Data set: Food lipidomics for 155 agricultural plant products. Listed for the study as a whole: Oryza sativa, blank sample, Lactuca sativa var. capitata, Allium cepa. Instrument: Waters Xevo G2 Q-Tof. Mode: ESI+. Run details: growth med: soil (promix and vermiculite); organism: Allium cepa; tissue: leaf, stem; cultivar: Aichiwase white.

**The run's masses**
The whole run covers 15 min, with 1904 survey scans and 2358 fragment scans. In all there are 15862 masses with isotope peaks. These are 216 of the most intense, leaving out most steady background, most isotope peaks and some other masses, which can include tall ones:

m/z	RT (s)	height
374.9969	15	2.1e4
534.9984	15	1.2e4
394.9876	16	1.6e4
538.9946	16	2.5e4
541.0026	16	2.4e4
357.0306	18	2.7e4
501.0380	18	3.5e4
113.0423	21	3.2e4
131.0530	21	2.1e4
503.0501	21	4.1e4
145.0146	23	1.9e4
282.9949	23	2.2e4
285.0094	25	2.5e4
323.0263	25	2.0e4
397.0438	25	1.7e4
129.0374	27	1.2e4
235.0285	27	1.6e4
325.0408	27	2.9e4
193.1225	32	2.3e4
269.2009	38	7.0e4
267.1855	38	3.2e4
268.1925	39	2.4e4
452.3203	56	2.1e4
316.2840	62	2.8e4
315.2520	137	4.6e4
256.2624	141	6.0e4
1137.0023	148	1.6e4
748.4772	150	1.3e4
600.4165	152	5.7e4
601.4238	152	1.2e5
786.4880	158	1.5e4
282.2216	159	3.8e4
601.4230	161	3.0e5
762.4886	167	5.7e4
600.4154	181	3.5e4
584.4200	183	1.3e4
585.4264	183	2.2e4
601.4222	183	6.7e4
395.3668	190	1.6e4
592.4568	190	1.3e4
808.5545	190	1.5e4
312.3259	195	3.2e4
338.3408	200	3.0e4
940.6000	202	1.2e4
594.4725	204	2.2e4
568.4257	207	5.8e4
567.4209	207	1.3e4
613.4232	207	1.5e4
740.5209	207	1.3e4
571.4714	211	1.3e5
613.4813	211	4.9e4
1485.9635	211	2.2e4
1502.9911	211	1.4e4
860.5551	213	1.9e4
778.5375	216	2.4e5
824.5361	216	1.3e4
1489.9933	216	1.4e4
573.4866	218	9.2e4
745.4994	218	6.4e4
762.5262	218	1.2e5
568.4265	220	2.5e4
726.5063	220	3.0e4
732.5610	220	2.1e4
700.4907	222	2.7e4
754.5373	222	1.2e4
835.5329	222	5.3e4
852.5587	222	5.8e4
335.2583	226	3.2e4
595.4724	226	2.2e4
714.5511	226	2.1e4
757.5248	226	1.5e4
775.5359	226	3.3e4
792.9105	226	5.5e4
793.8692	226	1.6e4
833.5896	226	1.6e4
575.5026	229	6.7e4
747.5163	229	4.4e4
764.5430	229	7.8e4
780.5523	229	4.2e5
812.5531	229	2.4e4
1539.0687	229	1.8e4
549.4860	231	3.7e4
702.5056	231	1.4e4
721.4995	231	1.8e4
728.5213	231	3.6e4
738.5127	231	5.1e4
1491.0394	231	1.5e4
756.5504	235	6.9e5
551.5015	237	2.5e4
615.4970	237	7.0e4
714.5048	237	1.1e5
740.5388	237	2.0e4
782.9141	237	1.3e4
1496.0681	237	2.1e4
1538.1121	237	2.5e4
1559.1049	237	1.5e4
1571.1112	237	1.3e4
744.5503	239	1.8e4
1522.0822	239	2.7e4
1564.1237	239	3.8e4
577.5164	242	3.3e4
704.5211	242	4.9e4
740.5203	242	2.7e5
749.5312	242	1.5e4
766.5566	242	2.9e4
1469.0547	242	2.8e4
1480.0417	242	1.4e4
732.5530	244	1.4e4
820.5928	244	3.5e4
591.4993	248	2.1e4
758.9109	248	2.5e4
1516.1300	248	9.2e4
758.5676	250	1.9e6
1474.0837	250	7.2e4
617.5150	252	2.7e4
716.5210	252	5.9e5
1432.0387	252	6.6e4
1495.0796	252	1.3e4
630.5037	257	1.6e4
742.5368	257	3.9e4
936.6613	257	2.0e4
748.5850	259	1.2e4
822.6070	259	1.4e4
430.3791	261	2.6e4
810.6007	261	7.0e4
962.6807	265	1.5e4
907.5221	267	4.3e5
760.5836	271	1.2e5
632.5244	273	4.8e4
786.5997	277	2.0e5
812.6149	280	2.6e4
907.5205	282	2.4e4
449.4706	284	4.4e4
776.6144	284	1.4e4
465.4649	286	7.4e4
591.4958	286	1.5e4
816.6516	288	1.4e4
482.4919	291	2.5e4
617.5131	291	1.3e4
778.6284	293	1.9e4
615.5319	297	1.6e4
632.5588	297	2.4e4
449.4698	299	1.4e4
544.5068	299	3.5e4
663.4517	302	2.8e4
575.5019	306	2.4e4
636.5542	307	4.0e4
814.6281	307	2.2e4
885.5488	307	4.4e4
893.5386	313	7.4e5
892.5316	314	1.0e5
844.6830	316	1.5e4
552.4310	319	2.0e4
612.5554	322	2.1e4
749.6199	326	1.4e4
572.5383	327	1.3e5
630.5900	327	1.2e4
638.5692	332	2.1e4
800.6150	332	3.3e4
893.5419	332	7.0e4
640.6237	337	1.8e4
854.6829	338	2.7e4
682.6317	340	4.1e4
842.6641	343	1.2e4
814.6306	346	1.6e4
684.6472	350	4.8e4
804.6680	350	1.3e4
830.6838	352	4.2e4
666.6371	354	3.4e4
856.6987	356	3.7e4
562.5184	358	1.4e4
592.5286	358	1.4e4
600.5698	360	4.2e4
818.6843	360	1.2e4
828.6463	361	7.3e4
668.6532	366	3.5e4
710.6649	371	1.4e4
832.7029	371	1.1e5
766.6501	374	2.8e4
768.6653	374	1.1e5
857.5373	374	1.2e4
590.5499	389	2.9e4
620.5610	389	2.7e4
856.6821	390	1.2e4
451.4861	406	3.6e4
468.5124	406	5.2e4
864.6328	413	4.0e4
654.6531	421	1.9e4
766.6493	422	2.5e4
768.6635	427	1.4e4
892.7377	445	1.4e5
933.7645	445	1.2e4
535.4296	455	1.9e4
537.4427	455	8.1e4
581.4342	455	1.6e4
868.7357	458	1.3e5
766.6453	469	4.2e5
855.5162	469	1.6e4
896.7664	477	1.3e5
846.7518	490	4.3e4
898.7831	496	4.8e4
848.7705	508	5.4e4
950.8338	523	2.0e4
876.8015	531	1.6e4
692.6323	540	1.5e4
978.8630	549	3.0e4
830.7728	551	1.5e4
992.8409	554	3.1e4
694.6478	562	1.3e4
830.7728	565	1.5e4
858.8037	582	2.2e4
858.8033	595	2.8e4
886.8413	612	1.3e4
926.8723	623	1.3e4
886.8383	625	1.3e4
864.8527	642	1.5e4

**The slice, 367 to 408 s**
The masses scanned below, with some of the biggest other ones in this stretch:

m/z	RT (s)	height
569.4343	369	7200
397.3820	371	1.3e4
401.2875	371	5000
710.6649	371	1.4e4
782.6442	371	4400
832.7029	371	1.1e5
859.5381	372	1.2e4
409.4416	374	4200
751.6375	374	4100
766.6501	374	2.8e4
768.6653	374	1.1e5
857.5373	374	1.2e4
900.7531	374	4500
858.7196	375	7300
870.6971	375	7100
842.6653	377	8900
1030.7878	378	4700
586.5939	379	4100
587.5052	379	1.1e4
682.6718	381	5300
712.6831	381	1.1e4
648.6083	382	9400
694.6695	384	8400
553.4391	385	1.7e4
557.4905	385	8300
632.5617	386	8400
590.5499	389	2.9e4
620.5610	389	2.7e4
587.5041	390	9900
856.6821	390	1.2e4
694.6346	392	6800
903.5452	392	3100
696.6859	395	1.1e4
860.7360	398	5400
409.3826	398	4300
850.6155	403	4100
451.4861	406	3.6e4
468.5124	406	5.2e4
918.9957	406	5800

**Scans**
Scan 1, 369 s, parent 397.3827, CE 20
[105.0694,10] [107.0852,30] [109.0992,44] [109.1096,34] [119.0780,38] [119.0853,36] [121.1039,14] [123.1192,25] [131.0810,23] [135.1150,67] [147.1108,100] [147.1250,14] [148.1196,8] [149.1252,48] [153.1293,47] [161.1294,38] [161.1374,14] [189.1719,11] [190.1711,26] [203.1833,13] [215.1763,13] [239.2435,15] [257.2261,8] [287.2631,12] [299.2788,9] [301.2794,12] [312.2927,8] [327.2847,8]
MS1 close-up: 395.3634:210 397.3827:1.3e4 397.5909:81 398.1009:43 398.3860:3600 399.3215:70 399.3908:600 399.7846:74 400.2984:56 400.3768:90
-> Ion formula C29H49+; adduct and structure open. May be an in-source fragment. Much of the strong signal is not assigned to this ion.

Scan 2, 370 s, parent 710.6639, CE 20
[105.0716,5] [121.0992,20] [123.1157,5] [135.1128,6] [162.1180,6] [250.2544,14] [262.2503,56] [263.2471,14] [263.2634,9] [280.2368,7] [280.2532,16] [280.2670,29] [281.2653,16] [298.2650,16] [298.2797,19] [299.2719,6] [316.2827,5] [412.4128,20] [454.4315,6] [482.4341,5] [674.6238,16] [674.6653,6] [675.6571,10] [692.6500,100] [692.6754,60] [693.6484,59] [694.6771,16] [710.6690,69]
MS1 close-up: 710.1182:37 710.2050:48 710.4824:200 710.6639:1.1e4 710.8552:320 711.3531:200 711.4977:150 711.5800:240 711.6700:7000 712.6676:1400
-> A weak lead: Cer 44:1;O4, C44H87NO5, [M+H]+.

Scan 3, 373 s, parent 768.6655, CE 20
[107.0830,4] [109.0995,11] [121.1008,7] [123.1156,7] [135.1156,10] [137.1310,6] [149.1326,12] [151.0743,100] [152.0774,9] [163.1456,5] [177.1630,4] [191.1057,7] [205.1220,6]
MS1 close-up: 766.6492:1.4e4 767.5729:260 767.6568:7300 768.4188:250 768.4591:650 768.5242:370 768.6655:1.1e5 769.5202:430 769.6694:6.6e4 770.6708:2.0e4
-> C53H86NO2+; most likely C53H82O2 as [M+NH4]+. No structure assigned.
Peak assignments:
  m/z 205.1220 C13H17O2+
  m/z 191.1057 C12H15O2+
  m/z 177.1630 C13H21+
  m/z 151.0743 C9H11O2+
  m/z 149.1326 C11H17+
  m/z 135.1156 C10H15+
  m/z 123.1156 C9H15+
  m/z 121.1008 C9H13+
Candidates for C53H82O2 [M+NH4]+, with the chance of each:
  plastochromanol 8, CC(C)=CCCC(C)=CCCC(C)=CCCC(C)=CCCC(C)=CCCC(C)=CCCC(C)=CCCC(C)=CCCC1(C)CCc2cc(O)c(C)c(C)c2O1, p=0.18
  plastoquinol-9, CC(C)=CCCC(C)=CCCC(C)=CCCC(C)=CCCC(C)=CCCC(C)=CCCC(C)=CCCC(C)=CCCC(C)=CCc1cc(O)c(C)c(C)c1O, p=0.12
  not listed, p=0.70

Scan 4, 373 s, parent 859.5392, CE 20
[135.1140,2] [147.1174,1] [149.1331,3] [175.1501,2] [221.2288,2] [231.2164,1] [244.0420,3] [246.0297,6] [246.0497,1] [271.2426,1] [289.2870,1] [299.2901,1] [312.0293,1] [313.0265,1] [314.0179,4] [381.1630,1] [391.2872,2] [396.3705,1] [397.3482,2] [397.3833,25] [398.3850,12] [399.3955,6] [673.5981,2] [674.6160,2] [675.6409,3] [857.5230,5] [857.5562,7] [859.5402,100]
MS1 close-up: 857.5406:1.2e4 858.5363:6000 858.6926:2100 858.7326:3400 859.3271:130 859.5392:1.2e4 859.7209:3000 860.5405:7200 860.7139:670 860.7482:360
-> Fragments with one fitting formula: 149.1331 C11H17+, 147.1174 C11H15+. No confident formula. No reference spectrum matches.

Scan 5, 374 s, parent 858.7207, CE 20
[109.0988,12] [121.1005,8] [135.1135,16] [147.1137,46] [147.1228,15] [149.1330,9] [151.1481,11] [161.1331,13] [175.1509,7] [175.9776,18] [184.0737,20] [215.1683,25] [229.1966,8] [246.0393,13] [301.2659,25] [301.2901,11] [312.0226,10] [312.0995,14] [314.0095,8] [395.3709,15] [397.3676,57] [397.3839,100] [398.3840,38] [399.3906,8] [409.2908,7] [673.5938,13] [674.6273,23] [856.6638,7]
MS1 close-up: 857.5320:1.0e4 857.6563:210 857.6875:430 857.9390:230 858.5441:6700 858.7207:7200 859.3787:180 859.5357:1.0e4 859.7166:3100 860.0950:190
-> Best ion formula, uncertain: C53H96NO7+.
Peak assignments:
  m/z 674.6273 C40H84NO6+
  m/z 673.5938 C40H81O7+
  m/z 409.2908 C31H37+
  m/z 397.3839 C29H49+
  m/z 397.3676 C25H49O3+
  m/z 301.2901 C22H37+
  m/z 246.0393 C12H8NO5+
  m/z 229.1966 C17H25+
  m/z 161.1331 C12H17+
  m/z 151.1481 C11H19+
  m/z 149.1330 C11H17+
  m/z 121.1005 C9H13+

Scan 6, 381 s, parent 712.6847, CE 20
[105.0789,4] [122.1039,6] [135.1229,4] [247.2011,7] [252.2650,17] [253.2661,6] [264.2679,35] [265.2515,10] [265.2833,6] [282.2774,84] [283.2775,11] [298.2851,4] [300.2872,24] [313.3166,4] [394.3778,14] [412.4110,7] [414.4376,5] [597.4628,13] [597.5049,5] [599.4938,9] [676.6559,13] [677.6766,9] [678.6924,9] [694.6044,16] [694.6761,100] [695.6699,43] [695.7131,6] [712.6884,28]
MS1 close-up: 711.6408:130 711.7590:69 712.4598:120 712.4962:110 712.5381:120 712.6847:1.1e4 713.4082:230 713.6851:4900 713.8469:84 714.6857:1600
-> A weak lead: Cer 44:0;O4, C44H89NO5, [M+H]+. This scan alone may not settle the call.
Peak assignments:
  m/z 712.6884 C44H90NO5+ (precursor)
  m/z 694.6761 C44H88NO4+
  m/z 676.6559 C44H86NO3+
  m/z 300.2872 C18H38NO2+
  m/z 282.2774 C18H36NO+
  m/z 265.2515 C18H33O+
  m/z 264.2679 C18H34N+

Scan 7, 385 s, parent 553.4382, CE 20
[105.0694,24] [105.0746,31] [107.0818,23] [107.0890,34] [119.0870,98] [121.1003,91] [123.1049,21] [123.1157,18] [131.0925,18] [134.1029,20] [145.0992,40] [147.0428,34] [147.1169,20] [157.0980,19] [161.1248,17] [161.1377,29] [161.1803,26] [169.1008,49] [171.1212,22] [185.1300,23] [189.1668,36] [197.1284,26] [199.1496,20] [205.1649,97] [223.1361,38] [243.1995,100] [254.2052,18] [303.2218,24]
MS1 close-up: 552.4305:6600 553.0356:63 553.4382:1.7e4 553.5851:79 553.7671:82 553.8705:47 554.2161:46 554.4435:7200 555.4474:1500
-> Ion formula C40H57O+; adduct and structure open. This scan alone may not settle the call. Much of the strong signal is not assigned to this ion.

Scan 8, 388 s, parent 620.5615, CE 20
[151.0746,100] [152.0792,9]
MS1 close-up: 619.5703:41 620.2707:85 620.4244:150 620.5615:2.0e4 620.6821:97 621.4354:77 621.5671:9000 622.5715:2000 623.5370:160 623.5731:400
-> C39H74NO4+; most likely C39H70O4 as [M+NH4]+. No structure assigned. Likely class: Phenols.
Peak assignments:
  m/z 151.0746 C9H11O2+
Candidates for C39H70O4 [M+NH4]+, with the chance of each:
  CCCCCCCCCCCCCCCCCCCCCCCCCCCCCC(=O)OCCc1ccc(OC)c(O)c1 (in silico), p=0.15
  CCCCCCCCCCCCCCCCCCCCCCCCCCCCCC(=O)OCCc1ccc(O)c(OC)c1 (in silico), p=0.05
  not listed, p=0.80

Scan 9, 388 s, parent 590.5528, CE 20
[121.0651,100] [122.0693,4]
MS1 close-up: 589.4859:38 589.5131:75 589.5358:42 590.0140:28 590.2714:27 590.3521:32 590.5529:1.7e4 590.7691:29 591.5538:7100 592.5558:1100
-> [M+NH4]+ of C38H68O3; a weak lead is 2(4-hydroxyphenyl)ethyl triacontanoate, CCCCCCCCCCCCCCCCCCCCCCCCCCCCCC(=O)OCCc1ccc(O)cc1 or something close to it.
Peak assignments:
  m/z 121.0651 C8H9O+

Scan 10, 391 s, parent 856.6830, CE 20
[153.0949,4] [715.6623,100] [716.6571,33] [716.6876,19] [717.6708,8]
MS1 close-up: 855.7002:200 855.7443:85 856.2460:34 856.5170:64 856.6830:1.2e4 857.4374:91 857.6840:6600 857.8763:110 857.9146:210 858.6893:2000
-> A weak lead: PE 44:2, C49H94NO8P, [M+H]+.
Peak assignments:
  m/z 716.6571 C46H86NO4+
  m/z 715.6623 C47H87O4+

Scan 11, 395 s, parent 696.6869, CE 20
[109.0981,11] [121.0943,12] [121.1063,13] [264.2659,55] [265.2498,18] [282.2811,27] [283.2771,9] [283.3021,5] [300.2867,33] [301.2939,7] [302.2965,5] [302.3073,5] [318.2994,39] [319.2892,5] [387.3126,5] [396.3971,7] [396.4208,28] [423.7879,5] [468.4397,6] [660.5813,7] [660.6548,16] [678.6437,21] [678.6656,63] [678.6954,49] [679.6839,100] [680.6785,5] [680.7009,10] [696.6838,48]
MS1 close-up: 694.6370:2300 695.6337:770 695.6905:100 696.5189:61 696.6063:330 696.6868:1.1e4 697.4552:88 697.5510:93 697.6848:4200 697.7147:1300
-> Ion formula C44H90NO4+; adduct and structure open. This scan alone may not settle the call.

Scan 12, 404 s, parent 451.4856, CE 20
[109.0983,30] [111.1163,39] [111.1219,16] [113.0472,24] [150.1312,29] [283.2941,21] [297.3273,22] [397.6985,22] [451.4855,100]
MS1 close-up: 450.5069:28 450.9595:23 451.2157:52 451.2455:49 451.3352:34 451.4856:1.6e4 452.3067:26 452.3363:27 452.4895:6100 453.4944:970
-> Ion formula C31H63O+; adduct and structure open. This ion alone may not settle the call.

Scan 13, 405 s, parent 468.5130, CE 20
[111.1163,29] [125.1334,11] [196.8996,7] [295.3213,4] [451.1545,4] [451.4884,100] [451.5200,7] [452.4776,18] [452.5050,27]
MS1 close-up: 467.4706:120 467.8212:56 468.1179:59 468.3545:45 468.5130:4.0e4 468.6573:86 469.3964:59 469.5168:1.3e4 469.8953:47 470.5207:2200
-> Comes out with scan 12, and together they fit one molecule, C31H62O, as [M+H]+ there and [M+NH4]+ here. So this ion is probably C31H66NO+.
Peak assignments:
  m/z 451.4884 C31H63O+
  m/z 125.1334 C9H17+
  m/z 111.1163 C8H15+

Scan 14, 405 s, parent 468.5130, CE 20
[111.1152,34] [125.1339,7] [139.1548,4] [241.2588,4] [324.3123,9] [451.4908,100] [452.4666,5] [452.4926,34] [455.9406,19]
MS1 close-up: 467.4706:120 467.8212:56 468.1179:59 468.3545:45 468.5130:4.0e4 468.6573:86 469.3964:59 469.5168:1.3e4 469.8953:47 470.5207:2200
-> Comes out with scan 12, and the two masses fit one molecule, C31H62O, as [M+H]+ there and [M+NH4]+ here. That would make the ion C31H66NO+.
Peak assignments:
  m/z 451.4908 C31H63O+

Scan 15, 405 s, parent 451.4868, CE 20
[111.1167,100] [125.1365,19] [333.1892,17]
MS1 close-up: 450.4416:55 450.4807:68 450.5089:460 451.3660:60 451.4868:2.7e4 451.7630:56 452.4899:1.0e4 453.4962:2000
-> A weak lead: FOH 31:1, C31H62O, [M+H]+.
Peak assignments:
  m/z 111.1167 C8H15+

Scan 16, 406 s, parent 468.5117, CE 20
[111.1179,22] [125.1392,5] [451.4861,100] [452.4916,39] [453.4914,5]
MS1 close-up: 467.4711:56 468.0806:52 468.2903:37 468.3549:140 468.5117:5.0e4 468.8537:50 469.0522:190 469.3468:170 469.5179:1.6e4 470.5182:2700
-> Elutes with scan 15, and together they fit one molecule, C31H62O, as [M+H]+ there and [M+NH4]+ here. The ion is then C31H66NO+.
Peak assignments:
  m/z 451.4861 C31H63O+
  m/z 111.1179 C8H15+

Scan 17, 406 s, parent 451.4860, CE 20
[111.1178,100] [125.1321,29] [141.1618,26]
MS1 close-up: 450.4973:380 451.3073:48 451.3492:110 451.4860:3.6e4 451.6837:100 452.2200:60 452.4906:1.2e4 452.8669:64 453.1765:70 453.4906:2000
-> A weak lead: FOH 31:1, C31H62O, [M+H]+.
Peak assignments:
  m/z 125.1321 C9H17+
  m/z 111.1178 C8H15+

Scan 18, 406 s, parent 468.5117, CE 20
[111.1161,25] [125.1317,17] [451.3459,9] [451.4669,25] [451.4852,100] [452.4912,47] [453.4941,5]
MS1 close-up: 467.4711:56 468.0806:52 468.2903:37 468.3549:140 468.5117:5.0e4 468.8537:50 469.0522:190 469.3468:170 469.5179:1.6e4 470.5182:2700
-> Comes out with scan 15, and together they fit one molecule, C31H62O, as [M+H]+ there and [M+NH4]+ here. The ion is then C31H66NO+.
Peak assignments:
  m/z 451.4852 C31H63O+
  m/z 125.1317 C9H17+
  m/z 111.1161 C8H15+

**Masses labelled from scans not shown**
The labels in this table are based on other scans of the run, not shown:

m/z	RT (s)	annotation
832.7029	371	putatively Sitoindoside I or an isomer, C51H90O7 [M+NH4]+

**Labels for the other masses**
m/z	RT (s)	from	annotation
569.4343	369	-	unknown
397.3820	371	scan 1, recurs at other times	probably C29H49+ (the spectrum may be mixed) (perhaps background, or a peak's tail)
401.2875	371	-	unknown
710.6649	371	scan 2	tentatively Cer 44:1;O4, C44H87NO5 [M+H]+
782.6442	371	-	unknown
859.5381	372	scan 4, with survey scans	probably an isotope peak of 857.5373
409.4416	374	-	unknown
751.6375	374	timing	probably [M+H]+ of the molecule that gives 768.6653 (C53H82O2)
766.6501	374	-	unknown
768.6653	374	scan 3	probably C53H82O2 [M+NH4]+
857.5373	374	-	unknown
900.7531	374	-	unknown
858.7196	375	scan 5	tentatively C53H96NO7+
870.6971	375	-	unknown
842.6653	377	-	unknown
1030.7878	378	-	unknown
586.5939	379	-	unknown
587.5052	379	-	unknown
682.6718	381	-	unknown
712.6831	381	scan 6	tentatively Cer 44:0;O4, C44H89NO5 [M+H]+
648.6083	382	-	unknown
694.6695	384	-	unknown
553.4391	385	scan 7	probably C40H57O+ (the spectrum may be mixed)
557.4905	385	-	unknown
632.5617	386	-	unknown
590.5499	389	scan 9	tentatively 2(4-hydroxyphenyl)ethyl triacontanoate or an isomer, C38H68O3 [M+NH4]+
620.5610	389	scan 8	probably C39H70O4 [M+NH4]+
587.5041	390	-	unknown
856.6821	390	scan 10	tentatively PE 44:2, C49H94NO8P [M+H]+
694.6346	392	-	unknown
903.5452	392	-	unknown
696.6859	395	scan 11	probably C44H90NO4+
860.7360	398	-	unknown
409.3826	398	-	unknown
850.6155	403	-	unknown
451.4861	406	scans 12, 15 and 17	tentatively FOH 31:1, C31H62O [M+H]+
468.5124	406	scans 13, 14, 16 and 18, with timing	probably [M+NH4]+ of the molecule that gives 451.4861 (tentatively FOH 31:1)
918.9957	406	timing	probably [2M+NH4]+ of the molecule that gives 451.4861 (tentatively FOH 31:1)

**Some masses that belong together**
- At 374 s, 2 masses probably come from one molecule, C53H82O2: 768.6653 [M+NH4]+ and 751.6375 [M+H]+.
- At 406 s, 3 masses probably come from one molecule, tentatively FOH 31:1 (C31H62O): 451.4861 [M+H]+, 468.5124 [M+NH4]+ and 918.9957 [2M+NH4]+.